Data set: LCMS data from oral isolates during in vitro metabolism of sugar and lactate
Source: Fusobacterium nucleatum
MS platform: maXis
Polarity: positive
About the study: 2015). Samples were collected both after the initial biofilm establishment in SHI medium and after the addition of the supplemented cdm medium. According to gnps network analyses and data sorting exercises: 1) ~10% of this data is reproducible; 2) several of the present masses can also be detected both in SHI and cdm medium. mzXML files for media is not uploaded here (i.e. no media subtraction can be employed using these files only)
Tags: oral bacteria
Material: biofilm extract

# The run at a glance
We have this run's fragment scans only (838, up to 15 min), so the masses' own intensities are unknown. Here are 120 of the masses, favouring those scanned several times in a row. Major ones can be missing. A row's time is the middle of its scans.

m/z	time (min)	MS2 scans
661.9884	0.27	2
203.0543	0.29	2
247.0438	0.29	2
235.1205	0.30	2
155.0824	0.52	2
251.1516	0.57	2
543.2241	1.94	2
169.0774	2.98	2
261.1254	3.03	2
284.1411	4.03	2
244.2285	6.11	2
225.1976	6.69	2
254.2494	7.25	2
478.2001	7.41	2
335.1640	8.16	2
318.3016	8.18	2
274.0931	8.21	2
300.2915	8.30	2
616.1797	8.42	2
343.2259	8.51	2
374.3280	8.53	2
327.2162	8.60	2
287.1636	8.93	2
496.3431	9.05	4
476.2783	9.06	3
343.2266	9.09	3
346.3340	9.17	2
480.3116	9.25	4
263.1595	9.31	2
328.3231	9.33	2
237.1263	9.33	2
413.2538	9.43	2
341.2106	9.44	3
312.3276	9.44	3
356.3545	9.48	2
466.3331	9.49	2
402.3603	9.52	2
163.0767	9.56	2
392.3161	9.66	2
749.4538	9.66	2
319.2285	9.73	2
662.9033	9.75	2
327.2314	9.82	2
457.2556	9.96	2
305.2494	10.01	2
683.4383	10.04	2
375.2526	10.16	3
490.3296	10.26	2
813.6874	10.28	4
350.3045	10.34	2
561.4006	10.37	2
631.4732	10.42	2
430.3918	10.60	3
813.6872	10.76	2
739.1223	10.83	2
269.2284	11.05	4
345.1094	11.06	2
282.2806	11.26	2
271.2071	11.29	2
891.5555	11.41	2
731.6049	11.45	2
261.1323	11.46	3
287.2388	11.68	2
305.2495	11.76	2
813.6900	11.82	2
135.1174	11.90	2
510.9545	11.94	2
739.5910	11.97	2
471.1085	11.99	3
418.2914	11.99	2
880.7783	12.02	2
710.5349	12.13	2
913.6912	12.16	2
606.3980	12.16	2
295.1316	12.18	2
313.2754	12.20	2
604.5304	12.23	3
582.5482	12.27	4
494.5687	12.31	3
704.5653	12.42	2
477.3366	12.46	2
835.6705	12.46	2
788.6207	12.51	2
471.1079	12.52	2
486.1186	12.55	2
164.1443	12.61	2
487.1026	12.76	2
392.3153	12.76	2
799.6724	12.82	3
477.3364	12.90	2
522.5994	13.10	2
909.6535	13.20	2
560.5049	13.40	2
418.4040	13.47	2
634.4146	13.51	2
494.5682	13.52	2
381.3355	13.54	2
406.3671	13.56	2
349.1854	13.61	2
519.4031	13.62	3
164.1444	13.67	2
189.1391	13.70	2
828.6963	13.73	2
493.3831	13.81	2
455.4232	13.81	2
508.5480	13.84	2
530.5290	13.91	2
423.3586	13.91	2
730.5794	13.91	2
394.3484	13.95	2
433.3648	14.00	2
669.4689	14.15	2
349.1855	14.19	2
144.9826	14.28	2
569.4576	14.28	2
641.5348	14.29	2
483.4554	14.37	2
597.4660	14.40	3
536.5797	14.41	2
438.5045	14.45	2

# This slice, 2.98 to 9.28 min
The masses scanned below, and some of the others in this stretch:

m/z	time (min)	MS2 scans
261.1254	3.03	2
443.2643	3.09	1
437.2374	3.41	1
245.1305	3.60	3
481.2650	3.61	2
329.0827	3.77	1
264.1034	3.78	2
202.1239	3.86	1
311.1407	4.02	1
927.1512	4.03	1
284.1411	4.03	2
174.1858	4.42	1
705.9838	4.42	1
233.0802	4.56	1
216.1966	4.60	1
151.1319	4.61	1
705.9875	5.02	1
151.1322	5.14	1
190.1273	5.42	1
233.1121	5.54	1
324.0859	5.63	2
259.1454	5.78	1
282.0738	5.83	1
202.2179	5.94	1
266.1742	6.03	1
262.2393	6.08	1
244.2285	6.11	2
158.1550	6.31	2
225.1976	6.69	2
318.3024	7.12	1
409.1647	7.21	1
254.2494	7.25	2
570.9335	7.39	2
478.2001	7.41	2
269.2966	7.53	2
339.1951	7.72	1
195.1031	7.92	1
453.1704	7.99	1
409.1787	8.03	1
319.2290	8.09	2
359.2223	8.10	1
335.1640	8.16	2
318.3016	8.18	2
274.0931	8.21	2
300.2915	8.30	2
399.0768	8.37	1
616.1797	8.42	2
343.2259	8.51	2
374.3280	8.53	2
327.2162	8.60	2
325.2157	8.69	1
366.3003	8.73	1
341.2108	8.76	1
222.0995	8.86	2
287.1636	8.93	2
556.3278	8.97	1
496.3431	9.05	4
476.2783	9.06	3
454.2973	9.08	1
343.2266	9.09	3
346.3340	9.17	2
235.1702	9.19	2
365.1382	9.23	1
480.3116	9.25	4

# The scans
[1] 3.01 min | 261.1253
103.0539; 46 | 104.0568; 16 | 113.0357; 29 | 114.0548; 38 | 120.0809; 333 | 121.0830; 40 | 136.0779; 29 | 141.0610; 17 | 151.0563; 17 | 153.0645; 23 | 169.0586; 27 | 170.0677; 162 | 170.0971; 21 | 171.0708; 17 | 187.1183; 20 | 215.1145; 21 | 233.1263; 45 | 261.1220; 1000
C14H17N2O3+; most likely C14H16N2O3 as [M+H]+. No structure assigned. Estimated probability 0.96. Likely class: Carboxylic acids and derivatives.
Peak formulas, by exact mass: m/z 261.1220 precursor | m/z 233.1263 C13H17N2O2+ (loss of CO) | m/z 170.0971 C12H12N+ (loss of C2H5NO3) | m/z 169.0586 C7H9N2O3+ (loss of C7H8) | m/z 153.0645 C7H9N2O2+ | m/z 120.0809 C8H10N+ | m/z 114.0548 C5H8NO2+ | m/z 113.0357 C4H5N2O2+ | m/z 103.0539 C8H7+
Chance of each structure for C14H16N2O3 [M+H]+: 0.21 cyclo(Phe-4-Hyp), O=C1C(Cc2ccccc2)N=C(O)C2CC(O)CN12 | 0.79 something else

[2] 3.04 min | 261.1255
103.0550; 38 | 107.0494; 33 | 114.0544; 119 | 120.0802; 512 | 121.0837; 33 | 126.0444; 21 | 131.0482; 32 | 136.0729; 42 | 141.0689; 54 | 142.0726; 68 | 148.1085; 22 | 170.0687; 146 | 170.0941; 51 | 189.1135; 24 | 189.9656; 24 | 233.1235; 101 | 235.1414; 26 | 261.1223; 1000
C14H17N2O3+; most likely C14H16N2O3 as [M+H]+. No structure assigned. Estimated probability 0.92.
Peak formulas, by exact mass: m/z 261.1223 precursor | m/z 141.0689 C11H9+ | m/z 131.0482 C9H7O+ | m/z 120.0802 C8H10N+ | m/z 114.0544 C5H8NO2+ | m/z 107.0494 C7H7O+ | m/z 103.0550 C8H7+
Chance of each structure for C14H16N2O3 [M+H]+: 0.42 cyclo(Phe-4-Hyp), O=C1C(Cc2ccccc2)N=C(O)C2CC(O)CN12 | 0.03 cyclo(-L-Phe-D-6-Hyp), O=C1C(Cc2ccccc2)N=C(O)C2(O)CCCN12 | 0.55 something else

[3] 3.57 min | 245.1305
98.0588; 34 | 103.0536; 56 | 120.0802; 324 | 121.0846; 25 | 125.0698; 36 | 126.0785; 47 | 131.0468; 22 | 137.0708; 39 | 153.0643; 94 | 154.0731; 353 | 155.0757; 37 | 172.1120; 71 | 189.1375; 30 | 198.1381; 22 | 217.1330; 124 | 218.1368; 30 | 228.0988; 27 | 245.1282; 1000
Ion formula C14H17N2O2+; adduct and structure open. Estimated probability 1.00. Likely class: Carboxylic acids and derivatives.
Peak formulas, by exact mass: m/z 245.1282 precursor | m/z 228.0988 C14H14NO2+ (loss of NH3) | m/z 217.1330 C13H17N2O+ (loss of CO) | m/z 189.1375 C12H17N2+ (loss of C2O2) | m/z 172.1120 C12H14N+ (loss of C2H3NO2) | m/z 153.0643 C7H9N2O2+ (loss of C7H8) | m/z 137.0708 C7H9N2O+ | m/z 125.0698 C6H9N2O+ | m/z 120.0802 C8H10N+ | m/z 103.0536 C8H7+ | m/z 98.0588 C5H8NO+

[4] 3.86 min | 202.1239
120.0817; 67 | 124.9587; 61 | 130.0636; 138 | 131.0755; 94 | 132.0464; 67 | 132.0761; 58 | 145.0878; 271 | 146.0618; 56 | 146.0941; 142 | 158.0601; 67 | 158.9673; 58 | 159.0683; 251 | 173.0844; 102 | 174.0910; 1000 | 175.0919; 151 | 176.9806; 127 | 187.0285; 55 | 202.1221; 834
C13H16NO+; most likely C13H15NO as [M+H]+. No structure assigned. This scan alone may not settle the call. Estimated probability 0.77.
Peak formulas, by exact mass: m/z 202.1221 precursor | m/z 174.0910 C11H12NO+ (loss of C2H4) | m/z 158.0601 C10H8NO+ (loss of C3H8) | m/z 130.0636 C9H8N+ (loss of C4H8O) | m/z 120.0817 C8H10N+ (loss of C5H6O)
Chance of each structure for C13H15NO [M+H]+: 0.12 6-ethoxy-2,4-dimethylquinoline, CCOc1ccc2nc(C)cc(C)c2c1 | 0.03 O=Cc1cc2c3c(c1)CCCN3CCC2 | 0.85 something else

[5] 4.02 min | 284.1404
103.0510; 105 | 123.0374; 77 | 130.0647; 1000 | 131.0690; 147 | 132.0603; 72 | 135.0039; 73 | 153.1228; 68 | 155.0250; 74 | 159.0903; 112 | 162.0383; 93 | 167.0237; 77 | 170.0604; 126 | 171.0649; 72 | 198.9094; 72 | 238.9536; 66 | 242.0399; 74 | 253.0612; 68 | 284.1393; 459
Tentatively cyclo(L-Trp-L-Pro), O=C1NC(Cc2c[nH]c3ccccc23)C(=O)N2CCCC12 or a related isomer (C16H17N3O2, [M+H]+). Estimated probability 0.57.
Peak formulas, by exact mass: m/z 284.1393 precursor | m/z 170.0604 C11H8NO+ | m/z 159.0903 C10H11N2+ | m/z 130.0647 C9H8N+ | m/z 103.0510 C3H7N2O2+

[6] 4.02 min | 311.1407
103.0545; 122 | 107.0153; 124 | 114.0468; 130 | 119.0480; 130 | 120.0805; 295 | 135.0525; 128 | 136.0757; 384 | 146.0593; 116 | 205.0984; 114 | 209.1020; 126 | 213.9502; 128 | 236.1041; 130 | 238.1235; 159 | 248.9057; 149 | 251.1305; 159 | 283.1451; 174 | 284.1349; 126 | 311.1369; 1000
Best ion formula, uncertain: C18H19N2O3+.

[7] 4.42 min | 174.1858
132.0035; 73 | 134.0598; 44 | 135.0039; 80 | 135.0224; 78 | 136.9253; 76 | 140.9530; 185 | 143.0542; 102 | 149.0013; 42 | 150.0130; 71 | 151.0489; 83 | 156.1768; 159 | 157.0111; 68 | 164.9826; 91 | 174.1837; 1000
Best ion formula, uncertain: C10H24NO+. This scan alone may not settle the call.

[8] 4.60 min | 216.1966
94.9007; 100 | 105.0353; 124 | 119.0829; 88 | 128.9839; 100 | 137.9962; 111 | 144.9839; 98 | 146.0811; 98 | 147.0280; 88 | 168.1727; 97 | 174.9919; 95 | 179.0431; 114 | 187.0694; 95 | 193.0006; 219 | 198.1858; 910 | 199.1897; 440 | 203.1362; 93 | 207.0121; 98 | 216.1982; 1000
Precursor loses H2O to 198.1858. No formula scored well. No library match.

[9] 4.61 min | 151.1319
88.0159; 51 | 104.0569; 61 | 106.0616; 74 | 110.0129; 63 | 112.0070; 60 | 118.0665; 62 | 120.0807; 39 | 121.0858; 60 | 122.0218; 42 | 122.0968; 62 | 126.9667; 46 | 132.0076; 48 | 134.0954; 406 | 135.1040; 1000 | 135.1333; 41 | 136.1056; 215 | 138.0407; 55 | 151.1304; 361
Best ion formula, uncertain: C10H16N+. The selected precursor is its M+1 isotope peak. Estimated probability 0.87.

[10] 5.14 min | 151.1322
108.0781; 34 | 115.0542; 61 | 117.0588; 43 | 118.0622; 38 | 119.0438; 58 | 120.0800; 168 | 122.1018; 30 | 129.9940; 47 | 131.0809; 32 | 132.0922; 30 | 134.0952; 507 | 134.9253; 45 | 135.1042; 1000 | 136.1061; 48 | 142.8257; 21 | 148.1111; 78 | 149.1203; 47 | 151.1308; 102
Best ion formula, uncertain: C10H16N+. The selected precursor is its M+1 isotope peak. Estimated probability 0.58.

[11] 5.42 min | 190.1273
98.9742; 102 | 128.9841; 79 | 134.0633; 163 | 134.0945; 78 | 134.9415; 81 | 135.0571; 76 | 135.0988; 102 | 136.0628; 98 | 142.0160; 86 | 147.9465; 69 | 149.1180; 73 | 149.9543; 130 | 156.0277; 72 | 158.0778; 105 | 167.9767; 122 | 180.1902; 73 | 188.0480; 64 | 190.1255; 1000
Best ion formula, uncertain: C9H20NOS+. This scan alone may not settle the call.

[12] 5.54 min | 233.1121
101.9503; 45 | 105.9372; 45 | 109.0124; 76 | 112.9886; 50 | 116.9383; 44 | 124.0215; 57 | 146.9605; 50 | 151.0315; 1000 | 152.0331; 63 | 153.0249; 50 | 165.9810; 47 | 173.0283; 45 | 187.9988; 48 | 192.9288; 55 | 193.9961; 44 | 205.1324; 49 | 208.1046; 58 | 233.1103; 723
C13H17N2S+; most likely C13H16N2S as [M+H]+. No structure assigned. Estimated probability 0.88.
Peak formulas, by exact mass: m/z 233.1103 precursor | m/z 151.0315 C7H7N2S+ (loss of C6H10) | m/z 124.0215 C6H6NS+
Chance of each structure for C13H16N2S [M+H]+: 0.43 N-Cyclohexyl-1,3-benzothiazol-2-amine, c1ccc2sc(NC3CCCCC3)nc2c1 | 0.57 something else

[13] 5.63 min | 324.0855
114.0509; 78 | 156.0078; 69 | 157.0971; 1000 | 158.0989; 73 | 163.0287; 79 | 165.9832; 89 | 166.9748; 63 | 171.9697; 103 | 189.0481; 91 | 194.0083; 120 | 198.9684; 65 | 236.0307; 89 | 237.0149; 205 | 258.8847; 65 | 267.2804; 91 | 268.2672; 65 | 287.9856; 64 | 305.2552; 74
Ranked ion formulas (unconfirmed): C14H18N3O2S2+ 0.19. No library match.

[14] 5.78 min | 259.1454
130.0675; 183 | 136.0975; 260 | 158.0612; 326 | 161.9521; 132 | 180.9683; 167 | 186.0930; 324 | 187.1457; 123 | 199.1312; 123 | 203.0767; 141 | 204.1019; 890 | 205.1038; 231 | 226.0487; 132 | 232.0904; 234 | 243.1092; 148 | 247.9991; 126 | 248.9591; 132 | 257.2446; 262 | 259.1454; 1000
Best ion formula, uncertain: C15H19N2O2+.

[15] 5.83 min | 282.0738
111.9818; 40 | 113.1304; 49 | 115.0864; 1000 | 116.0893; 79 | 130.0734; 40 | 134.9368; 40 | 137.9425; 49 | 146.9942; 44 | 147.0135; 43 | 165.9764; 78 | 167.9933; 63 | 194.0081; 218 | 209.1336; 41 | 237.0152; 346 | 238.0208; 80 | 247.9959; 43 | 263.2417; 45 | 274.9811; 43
Precursor loses C2H7N to 237.0152. Fragments with one fitting formula: 115.0864 C5H11N2O+. Ranked ion formulas (unconfirmed): C12H16N3OS2+ 0.25. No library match.

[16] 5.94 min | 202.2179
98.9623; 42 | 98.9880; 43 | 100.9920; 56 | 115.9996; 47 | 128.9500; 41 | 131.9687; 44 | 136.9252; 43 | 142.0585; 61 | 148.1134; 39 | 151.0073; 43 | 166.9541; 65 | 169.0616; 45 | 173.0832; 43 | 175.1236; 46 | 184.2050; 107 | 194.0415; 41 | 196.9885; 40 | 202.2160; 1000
Best ion formula, uncertain: C12H28NO+. This scan alone may not settle the call.

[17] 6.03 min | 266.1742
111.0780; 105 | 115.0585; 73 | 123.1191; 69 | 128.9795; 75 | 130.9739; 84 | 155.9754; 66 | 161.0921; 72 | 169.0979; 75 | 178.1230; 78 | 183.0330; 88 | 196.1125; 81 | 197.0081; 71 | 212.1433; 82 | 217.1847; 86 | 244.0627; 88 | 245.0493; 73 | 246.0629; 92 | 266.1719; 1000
Ion formula C13H25NNaO3+; adduct and structure open. This ion alone may not settle the call.

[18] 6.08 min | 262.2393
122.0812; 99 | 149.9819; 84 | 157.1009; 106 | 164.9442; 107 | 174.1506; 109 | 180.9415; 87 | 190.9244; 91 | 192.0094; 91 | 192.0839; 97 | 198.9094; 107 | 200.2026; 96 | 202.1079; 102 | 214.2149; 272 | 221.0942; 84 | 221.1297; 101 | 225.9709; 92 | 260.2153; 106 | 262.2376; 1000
Best ion formula, uncertain: C14H32NO3+. This scan alone may not settle the call.

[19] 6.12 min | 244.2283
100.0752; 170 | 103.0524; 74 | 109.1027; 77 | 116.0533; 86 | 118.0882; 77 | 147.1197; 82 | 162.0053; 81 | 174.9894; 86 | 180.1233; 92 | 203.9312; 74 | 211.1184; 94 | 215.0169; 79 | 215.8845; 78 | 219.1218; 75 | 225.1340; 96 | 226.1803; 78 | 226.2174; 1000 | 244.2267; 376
C14H30NO2+; most likely C14H29NO2 as [M+H]+. No structure assigned. Estimated probability 0.91.
Peak formulas, by exact mass: m/z 244.2267 precursor | m/z 226.2174 C14H28NO+ (loss of H2O) | m/z 109.1027 C8H13+ | m/z 100.0752 C5H10NO+
Chance of each structure for C14H29NO2 [M+H]+: 0.05 CCCCCCC(O)CCCN1CCOCC1 (in silico) | 0.05 3-dehydrotetradecasphinganine, CCCCCCCCCCCC(=O)C(N)CO | 0.03 4-hydroxy-N-nonylpentanamide, CCCCCCCCCNC(=O)CCC(C)O | 0.87 something else

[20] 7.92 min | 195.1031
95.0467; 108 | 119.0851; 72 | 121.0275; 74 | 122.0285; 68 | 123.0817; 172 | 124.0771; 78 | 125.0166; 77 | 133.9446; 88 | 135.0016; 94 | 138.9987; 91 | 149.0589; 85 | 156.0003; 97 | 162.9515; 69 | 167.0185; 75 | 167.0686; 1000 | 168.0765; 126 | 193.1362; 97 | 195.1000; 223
C11H15O3+; most likely C11H14O3 as [M+H]+. No structure assigned. Estimated probability 0.90.
Peak formulas, by exact mass: m/z 195.1000 precursor | m/z 167.0686 C9H11O3+ (loss of C2H4) | m/z 149.0589 C9H9O2+ (loss of C2H6O) | m/z 123.0817 C8H11O+ (loss of C3H4O2) | m/z 121.0275 C7H5O2+ (loss of C4H10O) | m/z 119.0851 C9H11+ (loss of C2H4O3)
Chance of each structure for C11H14O3 [M+H]+: 0.43 Butyl paraben, CCCCOC(=O)c1ccc(O)cc1 | 0.57 something else

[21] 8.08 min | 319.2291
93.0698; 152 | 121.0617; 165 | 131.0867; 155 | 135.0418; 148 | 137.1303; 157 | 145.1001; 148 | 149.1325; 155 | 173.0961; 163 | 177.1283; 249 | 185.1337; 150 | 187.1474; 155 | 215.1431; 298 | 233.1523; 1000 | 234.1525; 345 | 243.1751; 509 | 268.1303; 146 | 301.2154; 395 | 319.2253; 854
Ion formula C20H31O3+; adduct and structure open. Estimated probability 0.98.
Peak formulas, by exact mass: m/z 319.2253 precursor | m/z 301.2154 C20H29O2+ (loss of H2O) | m/z 243.1751 C17H23O+ (loss of C3H8O2) | m/z 233.1523 C15H21O2+ (loss of C5H10O) | m/z 215.1431 C15H19O+ | m/z 187.1474 C14H19+ | m/z 185.1337 C14H17+ | m/z 177.1283 C12H17O+ | m/z 173.0961 C12H13O+ | m/z 149.1325 C11H17+ | m/z 145.1001 C11H13+ | m/z 137.1303 C10H17+ | m/z 135.0418 C8H7O2+ | m/z 131.0867 C10H11+ | m/z 93.0698 C7H9+

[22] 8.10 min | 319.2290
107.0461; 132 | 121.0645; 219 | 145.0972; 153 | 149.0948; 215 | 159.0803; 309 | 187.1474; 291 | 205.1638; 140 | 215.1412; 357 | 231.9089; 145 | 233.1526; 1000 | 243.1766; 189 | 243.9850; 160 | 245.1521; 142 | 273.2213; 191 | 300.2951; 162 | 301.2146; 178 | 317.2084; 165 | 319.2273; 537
Ion formula C20H31O3+; adduct and structure open. Estimated probability 0.99.
Peak formulas, by exact mass: m/z 319.2273 precursor | m/z 301.2146 C20H29O2+ (loss of H2O) | m/z 273.2213 C19H29O+ (loss of CH2O2) | m/z 245.1521 C16H21O2+ (loss of C4H10O) | m/z 243.1766 C17H23O+ (loss of C3H8O2) | m/z 233.1526 C15H21O2+ (loss of C5H10O) | m/z 215.1412 C15H19O+ | m/z 187.1474 C14H19+ | m/z 159.0803 C11H11O+ | m/z 149.0948 C10H13O+ | m/z 121.0645 C8H9O+

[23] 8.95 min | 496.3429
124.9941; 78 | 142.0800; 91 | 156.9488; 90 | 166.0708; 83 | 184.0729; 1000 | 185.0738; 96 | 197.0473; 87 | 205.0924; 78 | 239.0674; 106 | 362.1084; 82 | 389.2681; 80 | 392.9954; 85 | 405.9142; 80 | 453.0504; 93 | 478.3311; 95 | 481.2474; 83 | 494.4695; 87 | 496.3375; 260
lysophosphatidylcholine; LPC 16:0; C24H50NO7P; [M+H]+.
Peak formulas, by exact mass: m/z 496.3375 precursor | m/z 478.3311 C24H49NO6P+ (loss of H2O) | m/z 184.0729 C5H15NO4P+

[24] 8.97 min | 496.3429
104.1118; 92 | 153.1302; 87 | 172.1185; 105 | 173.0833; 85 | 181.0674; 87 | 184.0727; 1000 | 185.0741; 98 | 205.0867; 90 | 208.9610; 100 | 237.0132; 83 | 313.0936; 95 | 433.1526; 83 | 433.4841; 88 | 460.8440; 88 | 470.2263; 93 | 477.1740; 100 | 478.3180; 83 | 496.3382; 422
Ion formula C24H51NO7P+; adduct and structure open. Estimated probability 0.93. Likely class: Glycerophospholipids.
Peak formulas, by exact mass: m/z 496.3382 precursor | m/z 205.0867 C12H13O3+ | m/z 184.0727 C5H15NO4P+

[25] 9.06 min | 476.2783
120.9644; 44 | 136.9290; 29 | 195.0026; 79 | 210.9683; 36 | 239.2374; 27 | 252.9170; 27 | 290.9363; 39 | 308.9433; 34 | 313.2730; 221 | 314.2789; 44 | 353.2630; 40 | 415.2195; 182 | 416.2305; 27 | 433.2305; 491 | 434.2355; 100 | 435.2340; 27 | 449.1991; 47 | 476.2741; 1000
[M+Na]+ of C21H44NO7P. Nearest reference: LPE 16:0; the fit is partial. Compound class: lysophosphatidylethanolamine.
Peak formulas, by exact mass: m/z 476.2741 precursor | m/z 433.2305 C19H39NaO7P+ (loss of C2H5N) | m/z 415.2195 C19H37NaO6P+ (loss of C2H7NO) | m/z 353.2630 C19H38NaO4+ | m/z 313.2730 C19H37O3+

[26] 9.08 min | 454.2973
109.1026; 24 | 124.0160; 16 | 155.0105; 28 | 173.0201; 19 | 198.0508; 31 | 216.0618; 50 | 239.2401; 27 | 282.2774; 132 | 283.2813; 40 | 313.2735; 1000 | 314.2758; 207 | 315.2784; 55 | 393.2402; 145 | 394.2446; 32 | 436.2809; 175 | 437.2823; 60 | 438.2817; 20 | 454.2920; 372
Elutes with scan 25, and together they fit one molecule, C21H44NO7P, as [M+Na]+ there and [M+H]+ here. [M+H]+ of LPE 16:0, C21H44NO7P (rule-based lipid annotation).
Peak formulas, by exact mass: m/z 454.2920 precursor | m/z 436.2809 C21H43NO6P+ (loss of H2O) | m/z 393.2402 C19H38O6P+ (loss of C2H7NO) | m/z 313.2735 C19H37O3+ | m/z 282.2774 C18H36NO+ | m/z 216.0618 C5H15NO6P+

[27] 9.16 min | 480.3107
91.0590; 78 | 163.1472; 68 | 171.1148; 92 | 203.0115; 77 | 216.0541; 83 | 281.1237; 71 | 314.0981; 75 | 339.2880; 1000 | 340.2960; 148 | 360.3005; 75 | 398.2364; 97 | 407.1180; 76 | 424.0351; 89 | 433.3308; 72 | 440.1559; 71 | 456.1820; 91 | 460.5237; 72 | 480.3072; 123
Lipid: LPE 18:1 (C23H46NO7P, [M+H]+).
Peak formulas, by exact mass: m/z 480.3072 precursor | m/z 339.2880 C21H39O3+ | m/z 171.1148 C13H15+ | m/z 163.1472 C12H19+

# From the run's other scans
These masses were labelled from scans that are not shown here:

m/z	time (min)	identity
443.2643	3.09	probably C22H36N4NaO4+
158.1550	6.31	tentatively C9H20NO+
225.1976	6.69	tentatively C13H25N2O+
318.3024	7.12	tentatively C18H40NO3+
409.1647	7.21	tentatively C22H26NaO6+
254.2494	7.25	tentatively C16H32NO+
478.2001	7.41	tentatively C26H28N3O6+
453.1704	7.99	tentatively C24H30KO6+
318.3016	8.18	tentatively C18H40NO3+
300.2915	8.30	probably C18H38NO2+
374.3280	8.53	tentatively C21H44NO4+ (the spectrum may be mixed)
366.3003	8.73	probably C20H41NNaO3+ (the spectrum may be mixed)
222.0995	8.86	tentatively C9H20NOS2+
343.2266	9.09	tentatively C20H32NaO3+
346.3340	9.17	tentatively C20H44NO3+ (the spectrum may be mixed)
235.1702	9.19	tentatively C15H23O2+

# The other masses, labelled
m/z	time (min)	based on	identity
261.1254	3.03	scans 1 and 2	probably C14H16N2O3 [M+H]+
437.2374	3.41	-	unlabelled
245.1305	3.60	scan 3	C14H17N2O2+
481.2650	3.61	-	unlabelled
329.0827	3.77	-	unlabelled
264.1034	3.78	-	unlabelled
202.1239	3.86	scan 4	probably C13H15NO [M+H]+
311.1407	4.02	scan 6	tentatively C18H19N2O3+
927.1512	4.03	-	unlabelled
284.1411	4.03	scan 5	tentatively cyclo(L-Trp-L-Pro) or an isomer, C16H17N3O2 [M+H]+
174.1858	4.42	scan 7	tentatively C10H24NO+
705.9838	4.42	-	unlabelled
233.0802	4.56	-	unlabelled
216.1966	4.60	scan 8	unlabelled
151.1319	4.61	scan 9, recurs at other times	perhaps an isotope peak of C10H16N+ (perhaps background, or a peak's tail)
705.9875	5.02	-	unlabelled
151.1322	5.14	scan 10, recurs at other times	perhaps an isotope peak of C10H16N+ (perhaps background, or a peak's tail)
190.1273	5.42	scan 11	tentatively C9H20NOS+
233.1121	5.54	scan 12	probably C13H16N2S [M+H]+
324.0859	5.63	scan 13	unlabelled
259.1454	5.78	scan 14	tentatively C15H19N2O2+
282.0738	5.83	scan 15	unlabelled
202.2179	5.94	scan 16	tentatively C12H28NO+
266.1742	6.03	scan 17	probably C13H25NNaO3+
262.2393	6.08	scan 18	tentatively C14H32NO3+
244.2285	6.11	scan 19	probably C14H29NO2 [M+H]+
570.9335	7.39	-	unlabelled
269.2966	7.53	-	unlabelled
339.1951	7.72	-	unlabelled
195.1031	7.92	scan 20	probably C11H14O3 [M+H]+
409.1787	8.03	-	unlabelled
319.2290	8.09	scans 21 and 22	C20H31O3+
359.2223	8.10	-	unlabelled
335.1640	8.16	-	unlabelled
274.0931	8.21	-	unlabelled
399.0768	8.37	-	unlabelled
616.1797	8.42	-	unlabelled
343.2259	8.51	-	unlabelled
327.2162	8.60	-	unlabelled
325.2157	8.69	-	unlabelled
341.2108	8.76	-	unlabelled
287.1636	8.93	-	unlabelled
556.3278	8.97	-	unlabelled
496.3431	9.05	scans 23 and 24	LPC 16:0, C24H50NO7P [M+H]+
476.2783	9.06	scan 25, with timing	probably [M+Na]+ of the molecule that gives 454.2973 (LPE 16:0)
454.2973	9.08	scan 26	LPE 16:0, C21H44NO7P [M+H]+
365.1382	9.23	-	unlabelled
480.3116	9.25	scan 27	LPE 18:1, C23H46NO7P [M+H]+

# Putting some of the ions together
- At 9.08 min, 2 masses probably come from one molecule, LPE 16:0 (C21H44NO7P): 454.2973 [M+H]+ and 476.2783 [M+Na]+.